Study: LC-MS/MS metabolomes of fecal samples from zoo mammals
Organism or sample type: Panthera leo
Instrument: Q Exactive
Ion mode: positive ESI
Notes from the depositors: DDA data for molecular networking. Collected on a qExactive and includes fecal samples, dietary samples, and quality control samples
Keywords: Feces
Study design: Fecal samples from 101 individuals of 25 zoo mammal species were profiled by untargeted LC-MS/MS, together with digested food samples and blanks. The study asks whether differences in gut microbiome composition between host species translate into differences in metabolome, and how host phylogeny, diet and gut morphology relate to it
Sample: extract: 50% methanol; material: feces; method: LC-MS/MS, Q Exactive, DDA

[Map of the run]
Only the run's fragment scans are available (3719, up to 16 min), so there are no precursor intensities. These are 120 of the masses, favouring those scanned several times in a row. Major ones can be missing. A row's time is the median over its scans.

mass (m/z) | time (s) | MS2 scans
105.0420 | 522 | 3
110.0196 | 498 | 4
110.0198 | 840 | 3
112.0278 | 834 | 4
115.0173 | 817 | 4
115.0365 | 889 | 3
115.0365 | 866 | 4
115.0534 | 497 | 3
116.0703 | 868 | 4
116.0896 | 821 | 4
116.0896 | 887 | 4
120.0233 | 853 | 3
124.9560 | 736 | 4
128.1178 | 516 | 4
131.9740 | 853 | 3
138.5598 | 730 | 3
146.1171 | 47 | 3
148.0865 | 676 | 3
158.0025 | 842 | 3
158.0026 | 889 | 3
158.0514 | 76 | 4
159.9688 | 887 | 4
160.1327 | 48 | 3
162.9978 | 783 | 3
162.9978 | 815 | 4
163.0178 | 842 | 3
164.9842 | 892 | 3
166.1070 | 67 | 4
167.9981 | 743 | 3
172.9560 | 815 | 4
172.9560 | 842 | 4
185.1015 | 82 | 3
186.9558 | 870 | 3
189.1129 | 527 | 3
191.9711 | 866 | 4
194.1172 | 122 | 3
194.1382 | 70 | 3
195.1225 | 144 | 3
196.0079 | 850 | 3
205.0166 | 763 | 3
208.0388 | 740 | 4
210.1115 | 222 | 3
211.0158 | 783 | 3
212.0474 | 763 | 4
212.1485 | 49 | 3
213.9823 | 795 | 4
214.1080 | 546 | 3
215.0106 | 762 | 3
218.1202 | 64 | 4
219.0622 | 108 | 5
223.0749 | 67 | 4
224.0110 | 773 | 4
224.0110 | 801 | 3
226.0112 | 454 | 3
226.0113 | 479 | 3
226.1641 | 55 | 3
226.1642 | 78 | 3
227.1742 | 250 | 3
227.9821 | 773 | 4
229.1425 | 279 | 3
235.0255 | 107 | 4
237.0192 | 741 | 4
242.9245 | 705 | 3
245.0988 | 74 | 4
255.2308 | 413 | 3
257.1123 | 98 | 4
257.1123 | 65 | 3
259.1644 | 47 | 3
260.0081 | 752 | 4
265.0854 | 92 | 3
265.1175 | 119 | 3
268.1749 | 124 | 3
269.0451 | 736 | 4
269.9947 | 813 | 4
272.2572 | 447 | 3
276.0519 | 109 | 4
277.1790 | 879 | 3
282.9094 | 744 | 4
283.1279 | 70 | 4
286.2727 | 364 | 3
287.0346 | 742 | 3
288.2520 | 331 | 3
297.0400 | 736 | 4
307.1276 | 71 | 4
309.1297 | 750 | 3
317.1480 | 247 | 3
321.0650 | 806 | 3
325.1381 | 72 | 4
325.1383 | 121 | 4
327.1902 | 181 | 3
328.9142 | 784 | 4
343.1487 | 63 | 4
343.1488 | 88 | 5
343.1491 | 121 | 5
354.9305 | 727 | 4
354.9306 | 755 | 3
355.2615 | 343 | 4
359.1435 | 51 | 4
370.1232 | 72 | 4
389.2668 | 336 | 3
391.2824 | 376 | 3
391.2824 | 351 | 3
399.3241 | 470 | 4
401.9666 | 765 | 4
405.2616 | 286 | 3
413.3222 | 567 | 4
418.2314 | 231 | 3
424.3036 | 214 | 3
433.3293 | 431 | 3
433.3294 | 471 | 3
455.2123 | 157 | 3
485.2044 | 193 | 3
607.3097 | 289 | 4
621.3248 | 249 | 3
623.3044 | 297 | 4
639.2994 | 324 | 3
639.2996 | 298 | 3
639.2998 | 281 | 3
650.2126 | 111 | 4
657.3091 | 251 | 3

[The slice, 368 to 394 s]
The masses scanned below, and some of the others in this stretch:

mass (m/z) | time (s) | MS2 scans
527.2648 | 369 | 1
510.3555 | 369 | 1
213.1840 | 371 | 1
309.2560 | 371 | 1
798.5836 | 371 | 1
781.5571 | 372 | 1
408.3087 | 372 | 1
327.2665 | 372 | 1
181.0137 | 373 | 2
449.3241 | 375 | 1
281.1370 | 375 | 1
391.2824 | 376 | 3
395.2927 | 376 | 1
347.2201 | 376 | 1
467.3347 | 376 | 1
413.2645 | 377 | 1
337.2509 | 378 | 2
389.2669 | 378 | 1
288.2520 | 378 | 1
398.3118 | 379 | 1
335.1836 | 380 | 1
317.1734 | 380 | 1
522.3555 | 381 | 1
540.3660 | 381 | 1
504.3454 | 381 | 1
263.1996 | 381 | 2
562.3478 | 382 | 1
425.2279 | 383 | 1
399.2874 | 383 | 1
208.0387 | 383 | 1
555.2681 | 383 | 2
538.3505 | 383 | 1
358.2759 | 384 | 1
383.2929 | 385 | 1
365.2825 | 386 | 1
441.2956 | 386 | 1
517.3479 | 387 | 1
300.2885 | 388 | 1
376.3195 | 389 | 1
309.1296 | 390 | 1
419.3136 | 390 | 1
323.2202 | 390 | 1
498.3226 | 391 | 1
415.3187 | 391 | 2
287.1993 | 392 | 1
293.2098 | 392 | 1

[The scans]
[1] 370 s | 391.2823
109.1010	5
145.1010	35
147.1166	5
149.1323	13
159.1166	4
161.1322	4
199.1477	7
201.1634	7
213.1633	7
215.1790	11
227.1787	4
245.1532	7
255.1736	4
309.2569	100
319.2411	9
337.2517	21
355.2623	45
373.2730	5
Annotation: Neutral formula C24H38O4 ([M+H]+); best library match 12-Ketolithocholic acid, SMILES CC(CCC(=O)O)C1CCC2C3CCC4CC(O)CCC4(C)C3CC(=O)C12C. Compound class: Lipids and lipid-like molecules > Steroids and steroid derivatives.
Peak formulas, by exact mass:
- 373.2730 C24H37O3+
- 355.2623 C24H35O2+
- 337.2517 C24H33O+
- 319.2411 C24H31+
- 309.2569 C23H33+
- 245.1532 C16H21O2+
- 227.1787 C17H23+
- 215.1790 C16H23+
- 213.1633 C16H21+
- 201.1634 C15H21+
- 199.1477 C15H19+
- 161.1322 C12H17+
- 159.1166 C12H15+
- 149.1323 C11H17+
- 147.1166 C11H15+
- 145.1010 C11H13+
- 109.1010 C8H13+

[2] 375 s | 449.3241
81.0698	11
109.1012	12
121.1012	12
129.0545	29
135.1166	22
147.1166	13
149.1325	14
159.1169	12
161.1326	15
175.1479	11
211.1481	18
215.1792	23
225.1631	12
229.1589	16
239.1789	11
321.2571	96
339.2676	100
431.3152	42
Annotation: Level 3: related to the [M+H]+ ion of glycodeoxycholic acid, CC(CCC(=O)NCC(=O)O)C1CCC2C3CCC4CC(O)CCC4(C)C3CC(O)C12C, with +CH -N (-0.9952 Da). (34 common, 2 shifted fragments) Formula C27H44O5, [M+H]+. The scaffold is a hypothesis.
Peak formulas, by exact mass:
- 431.3152 C27H43O4+
- 339.2676 C24H35O+
- 321.2571 C24H33+
- 239.1789 C18H23+
- 229.1589 C16H21O+
- 225.1631 C17H21+
- 215.1792 C16H23+
- 211.1481 C16H19+
- 175.1479 C13H19+
- 161.1326 C12H17+
- 159.1169 C12H15+
- 149.1325 C11H17+
- 147.1166 C11H15+
- 135.1166 C10H15+
- 121.1012 C9H13+
- 109.1012 C8H13+
- 81.0698 C6H9+

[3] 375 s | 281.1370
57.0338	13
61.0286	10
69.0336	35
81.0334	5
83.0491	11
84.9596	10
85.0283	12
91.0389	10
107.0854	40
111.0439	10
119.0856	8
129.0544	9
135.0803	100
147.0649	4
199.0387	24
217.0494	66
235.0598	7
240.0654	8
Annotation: Composition C15H21O5+; not identified further. (p = 0.99).
Peak formulas, by exact mass:
- 147.0649 C6H11O4+
- 135.0803 C9H11O+
- 129.0544 C6H9O3+
- 119.0856 C9H11+
- 111.0439 C6H7O2+
- 107.0854 C8H11+
- 91.0389 C3H7O3+
- 85.0283 C4H5O2+
- 83.0491 C5H7O+
- 81.0334 C5H5O+
- 69.0336 C4H5O+
- 61.0286 C2H5O2+
- 57.0338 C3H5O+

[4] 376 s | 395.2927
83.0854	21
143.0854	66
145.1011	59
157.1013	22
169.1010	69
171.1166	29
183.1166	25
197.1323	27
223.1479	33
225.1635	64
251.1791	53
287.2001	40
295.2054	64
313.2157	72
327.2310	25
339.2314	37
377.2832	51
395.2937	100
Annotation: Composition C27H39O2+; not identified further. (p = 0.99). Class: Steroids and steroid derivatives.
Peak formulas, by exact mass:
- 395.2937 precursor
- 377.2832 C27H37O+
- 339.2314 C23H31O2+
- 327.2310 C22H31O2+
- 313.2157 C21H29O2+
- 295.2054 C21H27O+
- 287.2001 C19H27O2+
- 251.1791 C19H23+
- 225.1635 C17H21+
- 223.1479 C17H19+
- 197.1323 C15H17+
- 183.1166 C14H15+
- 171.1166 C13H15+
- 169.1010 C13H13+
- 157.1013 C12H13+
- 145.1011 C11H13+
- 143.0854 C11H11+
- 83.0854 C6H11+

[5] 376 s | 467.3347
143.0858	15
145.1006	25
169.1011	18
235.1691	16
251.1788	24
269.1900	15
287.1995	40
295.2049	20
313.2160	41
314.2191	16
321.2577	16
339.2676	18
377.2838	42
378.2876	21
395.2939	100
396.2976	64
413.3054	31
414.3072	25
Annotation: Ion C27H47O6+, likely [M+H]+ of C27H46O6; structure open. (p = 0.77). Class: Steroids and steroid derivatives.
Structure candidates for C27H46O6 [M+H]+, most likely first:
- CC(CCCC(C)C1CCC2C3C(O)CC4CC(O)CC(O)C4(C)C3CC(O)C12C)C(=O)O 15%
- CC(CCCC(C)C1CCC2C3C(O)CC4CC(O)C(O)CC4(C)C3CC(O)C12C)C(=O)O 13%
- CC(CC(O)CC(C)C1CCC2C3C(O)CC4CC(O)CCC4(C)C3CC(O)C12C)C(=O)O 12%
- CC(CCCC(C)C1CCC2C3C(O)C(O)C4CC(O)CCC4(C)C3CC(O)C12C)C(=O)O 5%
- something else 55%
Peak formulas, by exact mass:
- 413.3054 C27H41O3+
- 395.2939 C27H39O2+
- 377.2838 C27H37O+
- 339.2676 C24H35O+
- 321.2577 C24H33+
- 251.1788 C19H23+
- 235.1691 C15H23O2+
- 169.1011 C13H13+
- 145.1006 C11H13+
- 143.0858 C11H11+

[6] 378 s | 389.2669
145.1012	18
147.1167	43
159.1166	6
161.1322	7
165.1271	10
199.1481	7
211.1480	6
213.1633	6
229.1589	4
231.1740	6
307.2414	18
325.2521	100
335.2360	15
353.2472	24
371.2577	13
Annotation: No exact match. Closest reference: Dehydrocholic acid, CC(CCC(=O)O)C1CCC2C3C(=O)CC4CC(=O)CCC4(C)C3CC(=O)C12C ([M+H]+ 403.2479), shifted by -13.9793 (+H2 -O). 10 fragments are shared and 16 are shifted. Formula C24H36O4, [M+H]+. The formula is firmer than the structure.
Peak formulas, by exact mass:
- 371.2577 C24H35O3+
- 353.2472 C24H33O2+
- 335.2360 C24H31O+
- 325.2521 C23H33O+
- 307.2414 C23H31+
- 231.1740 C16H23O+
- 229.1589 C16H21O+
- 213.1633 C16H21+
- 211.1480 C16H19+
- 199.1481 C15H19+
- 161.1322 C12H17+
- 159.1166 C12H15+
- 147.1167 C11H15+
- 145.1012 C11H13+

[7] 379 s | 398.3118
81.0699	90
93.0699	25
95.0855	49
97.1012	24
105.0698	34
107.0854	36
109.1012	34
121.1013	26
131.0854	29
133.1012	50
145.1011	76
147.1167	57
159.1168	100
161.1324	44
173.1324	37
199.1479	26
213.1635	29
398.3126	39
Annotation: Tentative composition C27H41O2+. The selected precursor is its M+1 isotope peak. (p = 0.75)

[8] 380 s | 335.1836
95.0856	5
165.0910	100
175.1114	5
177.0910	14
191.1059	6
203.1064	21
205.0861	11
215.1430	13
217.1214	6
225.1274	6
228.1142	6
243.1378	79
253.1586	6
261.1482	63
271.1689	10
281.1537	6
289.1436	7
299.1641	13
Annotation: Composition C19H27O5+; not identified further. (p = 0.99). Class: Benzopyrans.
Peak formulas, by exact mass:
- 299.1641 C19H23O3+
- 289.1436 C17H21O4+
- 281.1537 C19H21O2+
- 271.1689 C18H23O2+
- 261.1482 C16H21O3+
- 253.1586 C18H21O+
- 243.1378 C16H19O2+
- 225.1274 C16H17O+
- 217.1214 C14H17O2+
- 215.1430 C15H19O+
- 205.0861 C12H13O3+
- 203.1064 C13H15O2+
- 191.1059 C12H15O2+
- 177.0910 C11H13O2+
- 175.1114 C12H15O+
- 165.0910 C10H13O2+
- 95.0856 C7H11+

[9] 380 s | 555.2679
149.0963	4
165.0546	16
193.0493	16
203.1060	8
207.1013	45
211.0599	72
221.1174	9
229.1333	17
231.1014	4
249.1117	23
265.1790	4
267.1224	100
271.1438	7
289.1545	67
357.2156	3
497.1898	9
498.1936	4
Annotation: Tentative formulas, best first: C30H39N2O8+, score 0.53. If C30H39N2O8+: peaks explained: 289.1545 C16H21N2O3+, 271.1438 C16H19N2O2+, 267.1224 C14H19O5+, 265.1790 C16H25O3+, 249.1117 C14H17O4+, 231.1014 C14H15O3+, 229.1333 C14H17N2O+, 221.1174 C13H17O3+, 211.0599 C10H11O5+, 207.1013 C12H15O3+, 203.1060 C13H15O2+, 193.0493 C10H9O4+, 165.0546 C9H9O3+. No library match.

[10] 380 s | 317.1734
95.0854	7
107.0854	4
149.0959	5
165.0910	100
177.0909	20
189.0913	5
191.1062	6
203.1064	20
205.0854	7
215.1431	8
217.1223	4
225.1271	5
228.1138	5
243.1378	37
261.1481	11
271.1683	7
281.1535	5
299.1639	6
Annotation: Composition C19H25O4+; not identified further. (p = 1.00). Class: Benzopyrans.
Structure candidates for C19H24O4 [M+H]+, most likely first:
- CC(=CC=CC1(C)CCc2c(C)c(O)c(C)c(C)c2O1)C(=O)O (in silico) 14%
- something else 86%
Peak formulas, by exact mass:
- 299.1639 C19H23O3+
- 281.1535 C19H21O2+
- 271.1683 C18H23O2+
- 261.1481 C16H21O3+
- 243.1378 C16H19O2+
- 225.1271 C16H17O+
- 215.1431 C15H19O+
- 205.0854 C12H13O3+
- 203.1064 C13H15O2+
- 191.1062 C12H15O2+
- 189.0913 C12H13O2+
- 177.0909 C11H13O2+
- 165.0910 C10H13O2+
- 149.0959 C10H13O+
- 107.0854 C8H11+
- 95.0854 C7H11+

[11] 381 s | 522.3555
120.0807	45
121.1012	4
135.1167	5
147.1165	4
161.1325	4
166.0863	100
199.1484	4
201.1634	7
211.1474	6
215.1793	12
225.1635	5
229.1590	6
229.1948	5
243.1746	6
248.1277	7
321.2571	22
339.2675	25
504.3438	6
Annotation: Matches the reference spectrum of Phenylalanine conjugated chenodeoxycholic acid. Formula C33H49NO5, ion [M+H-H2O]+, structure CC(CCC(=O)NC(Cc1ccccc1)C(=O)O)C1CCC2C3C(O)CC4CC(O)CCC4(C)C3CCC12C. The spectrum does not separate it from Phe-DCA (CC(CCC(=O)NC(Cc1ccccc1)C(=O)O)C1CCC2C3CCC4CC(O)CCC4(C)C3CC(O)C12C). Belongs to Lipids and lipid-like molecules / Steroids and steroid derivatives.
Peak formulas, by exact mass:
- 339.2675 C24H35O+
- 321.2571 C24H33+
- 248.1277 C14H18NO3+
- 229.1948 C17H25+
- 229.1590 C16H21O+
- 225.1635 C17H21+
- 215.1793 C16H23+
- 211.1474 C16H19+
- 201.1634 C15H21+
- 199.1484 C15H19+
- 166.0863 C9H12NO2+
- 161.1325 C12H17+
- 147.1165 C11H15+
- 135.1167 C10H15+
- 121.1012 C9H13+
- 120.0807 C8H10N+

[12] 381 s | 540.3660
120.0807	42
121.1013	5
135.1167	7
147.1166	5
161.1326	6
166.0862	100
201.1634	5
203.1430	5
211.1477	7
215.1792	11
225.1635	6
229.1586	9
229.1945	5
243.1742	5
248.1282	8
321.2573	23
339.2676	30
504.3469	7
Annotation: Comes out with scan 11, and together they fit one molecule, C33H49NO5, as [M+H-H2O]+ there and [M+H]+ here. From this scan alone: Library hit: Phe-DCA; C33H49NO5; [M+H]+; CC(CCC(=O)NC(Cc1ccccc1)C(=O)O)C1CCC2C3CCC4CC(O)CCC4(C)C3CC(O)C12C. Alternative with the same formula: Phe-HDCA (CC(CCC(=O)NC(Cc1ccccc1)C(=O)O)C1CCC2C3CC(O)C4CC(O)CCC4(C)C3CCC12C).
Peak formulas, by exact mass:
- 504.3469 C33H46NO3+
- 339.2676 C24H35O+
- 321.2573 C24H33+
- 248.1282 C14H18NO3+
- 243.1742 C17H23O+
- 229.1945 C17H25+
- 229.1586 C16H21O+
- 225.1635 C17H21+
- 215.1792 C16H23+
- 211.1477 C16H19+
- 203.1430 C14H19O+
- 201.1634 C15H21+
- 166.0862 C9H12NO2+
- 161.1326 C12H17+
- 147.1166 C11H15+
- 135.1167 C10H15+
- 121.1013 C9H13+
- 120.0807 C8H10N+

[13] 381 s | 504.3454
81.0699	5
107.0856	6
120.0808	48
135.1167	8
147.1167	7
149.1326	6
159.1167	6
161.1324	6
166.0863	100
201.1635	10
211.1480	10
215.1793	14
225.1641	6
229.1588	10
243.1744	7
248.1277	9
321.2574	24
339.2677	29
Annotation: Comes out with scan 11, and together they fit one molecule, C33H49NO5, as [M+H-H2O]+ there and [M+H-2H2O]+ here. From this scan alone: Putatively Phe-DCA (C33H49NO5, [M+H-2H2O]+): CC(CCC(=O)NC(Cc1ccccc1)C(=O)O)C1CCC2C3CCC4CC(O)CCC4(C)C3CC(O)C12C The isomer Phenylalanine conjugated chenodeoxycholic acid (CC(CCC(=O)NC(Cc1ccccc1)C(=O)O)C1CCC2C3C(O)CC4CC(O)CCC4(C)C3CCC12C) fits about as well.
Peak formulas, by exact mass:
- 339.2677 C24H35O+
- 321.2574 C24H33+
- 248.1277 C14H18NO3+
- 243.1744 C17H23O+
- 229.1588 C16H21O+
- 225.1641 C17H21+
- 215.1793 C16H23+
- 211.1480 C16H19+
- 201.1635 C15H21+
- 166.0863 C9H12NO2+
- 161.1324 C12H17+
- 159.1167 C12H15+
- 149.1326 C11H17+
- 147.1167 C11H15+
- 135.1167 C10H15+
- 120.0808 C8H10N+
- 107.0856 C8H11+
- 81.0699 C6H9+

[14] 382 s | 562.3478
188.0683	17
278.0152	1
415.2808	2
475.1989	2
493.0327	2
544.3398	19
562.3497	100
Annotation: [M+Na]+ of C33H49NO5; best candidate, uncertain: Phe-DCA, CC(CCC(=O)NC(Cc1ccccc1)C(=O)O)C1CCC2C3CCC4CC(O)CCC4(C)C3CC(O)C12C. (p = 0.68). Class: Steroids and steroid derivatives. Another ion of the same compound would help confirm this.
Peak formulas, by exact mass:
- 562.3497 precursor
- 544.3398 C33H47NNaO4+
- 415.2808 C24H40NaO4+
- 188.0683 C9H11NNaO2+

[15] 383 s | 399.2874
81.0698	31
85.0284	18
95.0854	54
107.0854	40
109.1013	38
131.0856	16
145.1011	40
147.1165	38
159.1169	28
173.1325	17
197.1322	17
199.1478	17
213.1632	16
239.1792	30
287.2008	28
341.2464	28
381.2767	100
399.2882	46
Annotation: Composition C26H39O3+; not identified further. (p = 1.00). Class: Steroids and steroid derivatives.
Structure candidates for C26H42O5 [M+H-2H2O]+, most likely first:
- CC=C1C(O)C2C(CC(O)C3(C)C(C(C)CCC(=O)O)CCC23)C2(C)CCC(O)CC12 10%
- something else 90%
Peak formulas, by exact mass:
- 399.2882 precursor
- 341.2464 C23H33O2+
- 287.2008 C19H27O2+
- 239.1792 C18H23+
- 213.1632 C16H21+
- 199.1478 C15H19+
- 197.1322 C15H17+
- 173.1325 C13H17+
- 159.1169 C12H15+
- 147.1165 C11H15+
- 145.1011 C11H13+
- 131.0856 C10H11+
- 109.1013 C8H13+
- 107.0854 C8H11+
- 95.0854 C7H11+
- 85.0284 C4H5O2+
- 81.0698 C6H9+

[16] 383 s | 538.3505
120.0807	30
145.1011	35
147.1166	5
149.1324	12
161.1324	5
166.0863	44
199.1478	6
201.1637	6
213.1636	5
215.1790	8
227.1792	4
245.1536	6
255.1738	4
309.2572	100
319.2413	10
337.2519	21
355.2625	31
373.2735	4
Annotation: Ion C33H48NO5+, likely [M+H]+ of C33H47NO5; structure open. (p = 0.88). Class: Steroids and steroid derivatives.
Structure candidates for C33H47NO5 [M+H]+, most likely first:
- CC(CCC(=O)NC(Cc1ccccc1)C(=O)O)C1CCC2C3CCC4CC(O)CCC4(C)C3CC(=O)C12C (in silico) 18%
- something else 82%
Peak formulas, by exact mass:
- 355.2625 C24H35O2+
- 337.2519 C24H33O+
- 319.2413 C24H31+
- 309.2572 C23H33+
- 245.1536 C16H21O2+
- 227.1792 C17H23+
- 215.1790 C16H23+
- 213.1636 C16H21+
- 201.1637 C15H21+
- 199.1478 C15H19+
- 166.0863 C9H12NO2+
- 161.1324 C12H17+
- 149.1324 C11H17+
- 147.1166 C11H15+
- 145.1011 C11H13+
- 120.0807 C8H10N+

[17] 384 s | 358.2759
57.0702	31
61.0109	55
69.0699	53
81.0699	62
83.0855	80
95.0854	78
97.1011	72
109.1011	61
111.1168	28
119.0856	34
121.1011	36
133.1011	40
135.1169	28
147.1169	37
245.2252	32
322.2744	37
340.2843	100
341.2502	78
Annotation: Neutral losses: NH3 to 341.2502. Fragments with one fitting formula: 147.1169 C11H15+, 135.1169 C10H15+, 133.1011 C10H13+, 121.1011 C9H13+, 119.0856 C9H11+, 111.1168 C8H15+, 109.1011 C8H13+, 97.1011 C7H13+, 95.0854 C7H11+, 83.0855 C6H11+, 81.0699 C6H9+, 69.0699 C5H9+, 57.0702 C4H9+. No confident formula. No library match.

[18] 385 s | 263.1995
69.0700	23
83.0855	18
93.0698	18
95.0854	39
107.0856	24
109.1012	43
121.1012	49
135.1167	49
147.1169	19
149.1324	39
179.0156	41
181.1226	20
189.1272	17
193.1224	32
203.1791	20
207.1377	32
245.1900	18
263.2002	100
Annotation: Composition C17H27O2+; not identified further. (p = 0.99).
Peak formulas, by exact mass:
- 263.2002 precursor
- 245.1900 C17H25O+
- 207.1377 C13H19O2+
- 203.1791 C15H23+
- 193.1224 C12H17O2+
- 189.1272 C13H17O+
- 181.1226 C11H17O2+
- 149.1324 C11H17+
- 147.1169 C11H15+
- 135.1167 C10H15+
- 121.1012 C9H13+
- 109.1012 C8H13+
- 107.0856 C8H11+
- 95.0854 C7H11+
- 93.0698 C7H9+
- 83.0855 C6H11+
- 69.0700 C5H9+

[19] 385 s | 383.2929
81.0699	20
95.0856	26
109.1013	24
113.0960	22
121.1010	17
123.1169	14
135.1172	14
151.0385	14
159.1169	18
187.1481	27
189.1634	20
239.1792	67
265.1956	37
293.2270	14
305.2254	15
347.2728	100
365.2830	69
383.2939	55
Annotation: Composition C26H39O2+; not identified further. (p = 0.99). Class: Steroids and steroid derivatives.
Structure candidates, most likely first:
- CC(=O)CCCC(C)C1CCC2C3=CC=C4CC(O)CC(O)C4(C)C3CCC21C as [M+H-H2O]+ 9%
- CC(C=CC(C)C1CC(O)C2=C3CC(O)C4CC(O)CCC4(C)C3CCC21C)CO as [M+H-2H2O]+ 3%
- something else 88%
Peak formulas, by exact mass:
- 383.2939 precursor
- 365.2830 C26H37O+
- 347.2728 C26H35+
- 305.2254 C23H29+
- 293.2270 C22H29+
- 265.1956 C20H25+
- 239.1792 C18H23+
- 189.1634 C14H21+
- 187.1481 C14H19+
- 159.1169 C12H15+
- 135.1172 C10H15+
- 123.1169 C9H15+
- 121.1010 C9H13+
- 113.0960 C7H13O+
- 109.1013 C8H13+
- 95.0856 C7H11+
- 81.0699 C6H9+

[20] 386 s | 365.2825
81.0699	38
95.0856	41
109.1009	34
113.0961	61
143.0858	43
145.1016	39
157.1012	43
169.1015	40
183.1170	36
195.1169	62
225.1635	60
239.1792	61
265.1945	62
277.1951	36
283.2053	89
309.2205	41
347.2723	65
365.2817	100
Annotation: Composition C26H37O+; not identified further. (p = 0.99).
Peak formulas, by exact mass:
- 365.2817 precursor
- 347.2723 C26H35+
- 309.2205 C22H29O+
- 283.2053 C20H27O+
- 277.1951 C21H25+
- 265.1945 C20H25+
- 239.1792 C18H23+
- 225.1635 C17H21+
- 195.1169 C15H15+
- 183.1170 C14H15+
- 169.1015 C13H13+
- 157.1012 C12H13+
- 145.1016 C11H13+
- 143.0858 C11H11+
- 113.0961 C7H13O+
- 109.1009 C8H13+
- 95.0856 C7H11+
- 81.0699 C6H9+

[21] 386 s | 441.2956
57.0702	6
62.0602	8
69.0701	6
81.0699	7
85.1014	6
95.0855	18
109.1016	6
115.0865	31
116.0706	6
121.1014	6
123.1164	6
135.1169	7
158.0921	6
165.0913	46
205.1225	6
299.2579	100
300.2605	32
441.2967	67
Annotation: Composition C26H42NaO4+; not identified further. (p = 0.94). Class: Steroids and steroid derivatives. Another ion of the same compound would help confirm this.
Peak formulas, by exact mass:
- 441.2967 precursor
- 299.2579 C18H35O3+
- 205.1225 C13H17O2+
- 165.0913 C10H13O2+
- 135.1169 C10H15+
- 123.1164 C9H15+
- 121.1014 C9H13+
- 109.1016 C8H13+
- 95.0855 C7H11+
- 85.1014 C6H13+
- 81.0699 C6H9+
- 69.0701 C5H9+
- 57.0702 C4H9+

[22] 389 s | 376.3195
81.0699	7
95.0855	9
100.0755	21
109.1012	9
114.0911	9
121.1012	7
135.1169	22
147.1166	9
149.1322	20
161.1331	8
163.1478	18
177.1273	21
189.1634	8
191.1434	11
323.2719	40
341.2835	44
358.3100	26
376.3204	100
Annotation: Tentatively CC(CCC(N)=O)C1CCC2C3CCC4CC(O)CCC4(C)C3CCC12C or a related isomer (C24H41NO2, [M+H]+). (p = 0.52). Class: Steroids and steroid derivatives.
Structure candidates for C24H41NO2 [M+H]+, most likely first:
- CC(CCC(N)=O)C1CCC2C3CCC4CC(O)CCC4(C)C3CCC12C 36%
- CC(CCC(N)=O)C1CCC2C3C(O)CC4CCCCC4(C)C3CCC12C 13%
- something else 51%
Peak formulas, by exact mass:
- 376.3204 precursor
- 358.3100 C24H40NO+
- 341.2835 C24H37O+
- 191.1434 C13H19O+
- 189.1634 C14H21+
- 177.1273 C12H17O+
- 163.1478 C12H19+
- 161.1331 C12H17+
- 149.1322 C11H17+
- 147.1166 C11H15+
- 135.1169 C10H15+
- 121.1012 C9H13+
- 114.0911 C6H12NO+
- 109.1012 C8H13+
- 100.0755 C5H10NO+
- 95.0855 C7H11+
- 81.0699 C6H9+

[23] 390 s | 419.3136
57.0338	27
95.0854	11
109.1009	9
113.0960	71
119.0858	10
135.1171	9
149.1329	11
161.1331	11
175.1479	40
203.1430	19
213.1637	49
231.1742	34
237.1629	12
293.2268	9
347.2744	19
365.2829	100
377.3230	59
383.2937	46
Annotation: Composition C26H43O4+; not identified further. (p = 0.96). Class: Steroids and steroid derivatives.
Peak formulas, by exact mass:
- 383.2937 C26H39O2+
- 365.2829 C26H37O+
- 347.2744 C26H35+
- 231.1742 C16H23O+
- 213.1637 C16H21+
- 203.1430 C14H19O+
- 175.1479 C13H19+
- 161.1331 C12H17+
- 149.1329 C11H17+
- 135.1171 C10H15+
- 119.0858 C9H11+
- 113.0960 C7H13O+
- 109.1009 C8H13+
- 95.0854 C7H11+
- 57.0338 C3H5O+

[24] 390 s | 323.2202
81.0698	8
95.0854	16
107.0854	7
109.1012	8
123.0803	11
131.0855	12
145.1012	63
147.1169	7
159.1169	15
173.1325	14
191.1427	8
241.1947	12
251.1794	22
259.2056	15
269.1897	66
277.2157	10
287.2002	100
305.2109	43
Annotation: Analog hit: aphidicolin | CC1(CO)C(O)CCC2(C)C1CCC1CC3CC12CCC3(O)CO | [M+H-H2O]+ | delta +1.9793 | +O -CH2. 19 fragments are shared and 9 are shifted. Ion formula C19H31O4+. Treat the relationship as a lead only.
Peak formulas, by exact mass:
- 305.2109 C19H29O3+
- 287.2002 C19H27O2+
- 269.1897 C19H25O+
- 259.2056 C18H27O+
- 173.1325 C13H17+
- 159.1169 C12H15+
- 147.1169 C11H15+
- 145.1012 C11H13+
- 131.0855 C10H11+
- 123.0803 C8H11O+
- 109.1012 C8H13+
- 107.0854 C8H11+
- 95.0854 C7H11+
- 81.0698 C6H9+

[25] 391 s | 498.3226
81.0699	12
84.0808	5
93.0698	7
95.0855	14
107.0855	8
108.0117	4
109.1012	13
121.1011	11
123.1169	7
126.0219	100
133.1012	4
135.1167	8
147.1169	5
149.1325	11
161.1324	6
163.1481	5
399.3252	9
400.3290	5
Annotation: Composition C27H48NO5S+; not identified further. (p = 0.97).
Peak formulas, by exact mass:
- 399.3252 C27H43O2+
- 163.1481 C12H19+
- 161.1324 C12H17+
- 149.1325 C11H17+
- 147.1169 C11H15+
- 135.1167 C10H15+
- 133.1012 C10H13+
- 126.0219 C2H8NO3S+
- 123.1169 C9H15+
- 121.1011 C9H13+
- 109.1012 C8H13+
- 108.0117 C2H6NO2S+
- 107.0855 C8H11+
- 95.0855 C7H11+
- 93.0698 C7H9+
- 84.0808 C5H10N+
- 81.0699 C6H9+

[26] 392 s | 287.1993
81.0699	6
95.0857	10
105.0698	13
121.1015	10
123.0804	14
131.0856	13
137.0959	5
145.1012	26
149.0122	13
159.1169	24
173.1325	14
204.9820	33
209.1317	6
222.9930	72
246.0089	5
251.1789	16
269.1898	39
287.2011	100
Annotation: Tentative composition C19H27O2+. (p = 0.81).
Peak formulas, by exact mass:
- 287.2011 precursor
- 269.1898 C19H25O+
- 251.1789 C19H23+
- 209.1317 C16H17+
- 173.1325 C13H17+
- 159.1169 C12H15+
- 145.1012 C11H13+
- 137.0959 C9H13O+
- 131.0856 C10H11+
- 123.0804 C8H11O+
- 121.1015 C9H13+
- 105.0698 C8H9+
- 95.0857 C7H11+
- 81.0699 C6H9+

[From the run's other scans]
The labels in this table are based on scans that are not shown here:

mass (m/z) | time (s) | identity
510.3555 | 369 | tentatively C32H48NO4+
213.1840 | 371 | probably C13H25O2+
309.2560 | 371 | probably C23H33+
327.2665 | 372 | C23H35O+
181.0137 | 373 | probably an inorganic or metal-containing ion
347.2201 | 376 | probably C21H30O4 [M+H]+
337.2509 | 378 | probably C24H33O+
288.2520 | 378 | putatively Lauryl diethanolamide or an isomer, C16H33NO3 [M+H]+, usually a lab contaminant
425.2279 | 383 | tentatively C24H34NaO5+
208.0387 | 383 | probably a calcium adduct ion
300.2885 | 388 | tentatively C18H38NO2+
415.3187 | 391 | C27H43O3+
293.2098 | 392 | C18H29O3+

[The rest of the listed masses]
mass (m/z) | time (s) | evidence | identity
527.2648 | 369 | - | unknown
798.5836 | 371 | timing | probably [2M+NH4]+ of the molecule that gives 391.2824 (putatively 12-Ketolithocholic acid)
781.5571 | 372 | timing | probably [2M+H]+ of the molecule that gives 391.2824 (putatively 12-Ketolithocholic acid)
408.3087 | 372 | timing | probably [M+NH4]+ of the molecule that gives 391.2824 (putatively 12-Ketolithocholic acid)
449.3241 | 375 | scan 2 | probably C27H44O5 [M+H]+
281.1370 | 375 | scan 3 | C15H21O5+
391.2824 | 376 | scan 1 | putatively 12-Ketolithocholic acid, C24H38O4 [M+H]+
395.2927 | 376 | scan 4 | C27H39O2+
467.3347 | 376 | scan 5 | probably C27H46O6 [M+H]+
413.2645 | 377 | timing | probably [M+Na]+ of the molecule that gives 391.2824 (putatively 12-Ketolithocholic acid)
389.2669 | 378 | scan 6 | probably C24H36O4 [M+H]+
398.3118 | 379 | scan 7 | perhaps an isotope peak of C27H41O2+
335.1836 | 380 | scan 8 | C19H27O5+
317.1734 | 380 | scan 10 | C19H25O4+
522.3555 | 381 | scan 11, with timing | putatively Phenylalanine conjugated chenodeoxycholic acid or an isomer, C33H49NO5 [M+H-H2O]+, though it may just be [M+H-H2O]+ of the molecule that gives 540.3660 (putatively Phe-DCA or an isomer)
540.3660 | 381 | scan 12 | putatively Phe-DCA or an isomer, C33H49NO5 [M+H]+
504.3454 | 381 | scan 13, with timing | probably [M+H-2H2O]+ of the molecule that gives 540.3660 (putatively Phe-DCA or an isomer)
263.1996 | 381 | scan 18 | C17H27O2+
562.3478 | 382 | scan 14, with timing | probably [M+Na]+ of the molecule that gives 540.3660 (putatively Phe-DCA or an isomer)
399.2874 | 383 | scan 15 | C26H39O3+
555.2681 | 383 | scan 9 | unknown
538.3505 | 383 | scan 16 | probably C33H47NO5 [M+H]+
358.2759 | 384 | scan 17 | unknown
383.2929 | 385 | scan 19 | C26H39O2+
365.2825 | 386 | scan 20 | C26H37O+
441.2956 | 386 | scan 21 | probably C26H42NaO4+
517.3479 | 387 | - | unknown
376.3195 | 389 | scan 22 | tentatively CC(CCC(N)=O)C1CCC2C3CCC4CC(O)CCC4(C)C3CCC12C or an isomer, C24H41NO2 [M+H]+
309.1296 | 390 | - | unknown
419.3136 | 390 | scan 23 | C26H43O4+
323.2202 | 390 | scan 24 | C19H31O4+
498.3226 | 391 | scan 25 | C27H48NO5S+
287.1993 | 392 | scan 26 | tentatively C19H27O2+

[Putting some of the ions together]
- At 376 s, 5 masses probably come from one molecule, putatively 12-Ketolithocholic acid (C24H38O4): 391.2824 [M+H]+, 413.2645 [M+Na]+, 408.3087 [M+NH4]+, 781.5571 [2M+H]+ and 798.5836 [2M+NH4]+.
- At 381 s, 3 masses probably come from one molecule, putatively Phe-DCA or an isomer (C33H49NO5): 540.3660 [M+H]+, 562.3478 [M+Na]+ and 504.3454 [M+H-2H2O]+.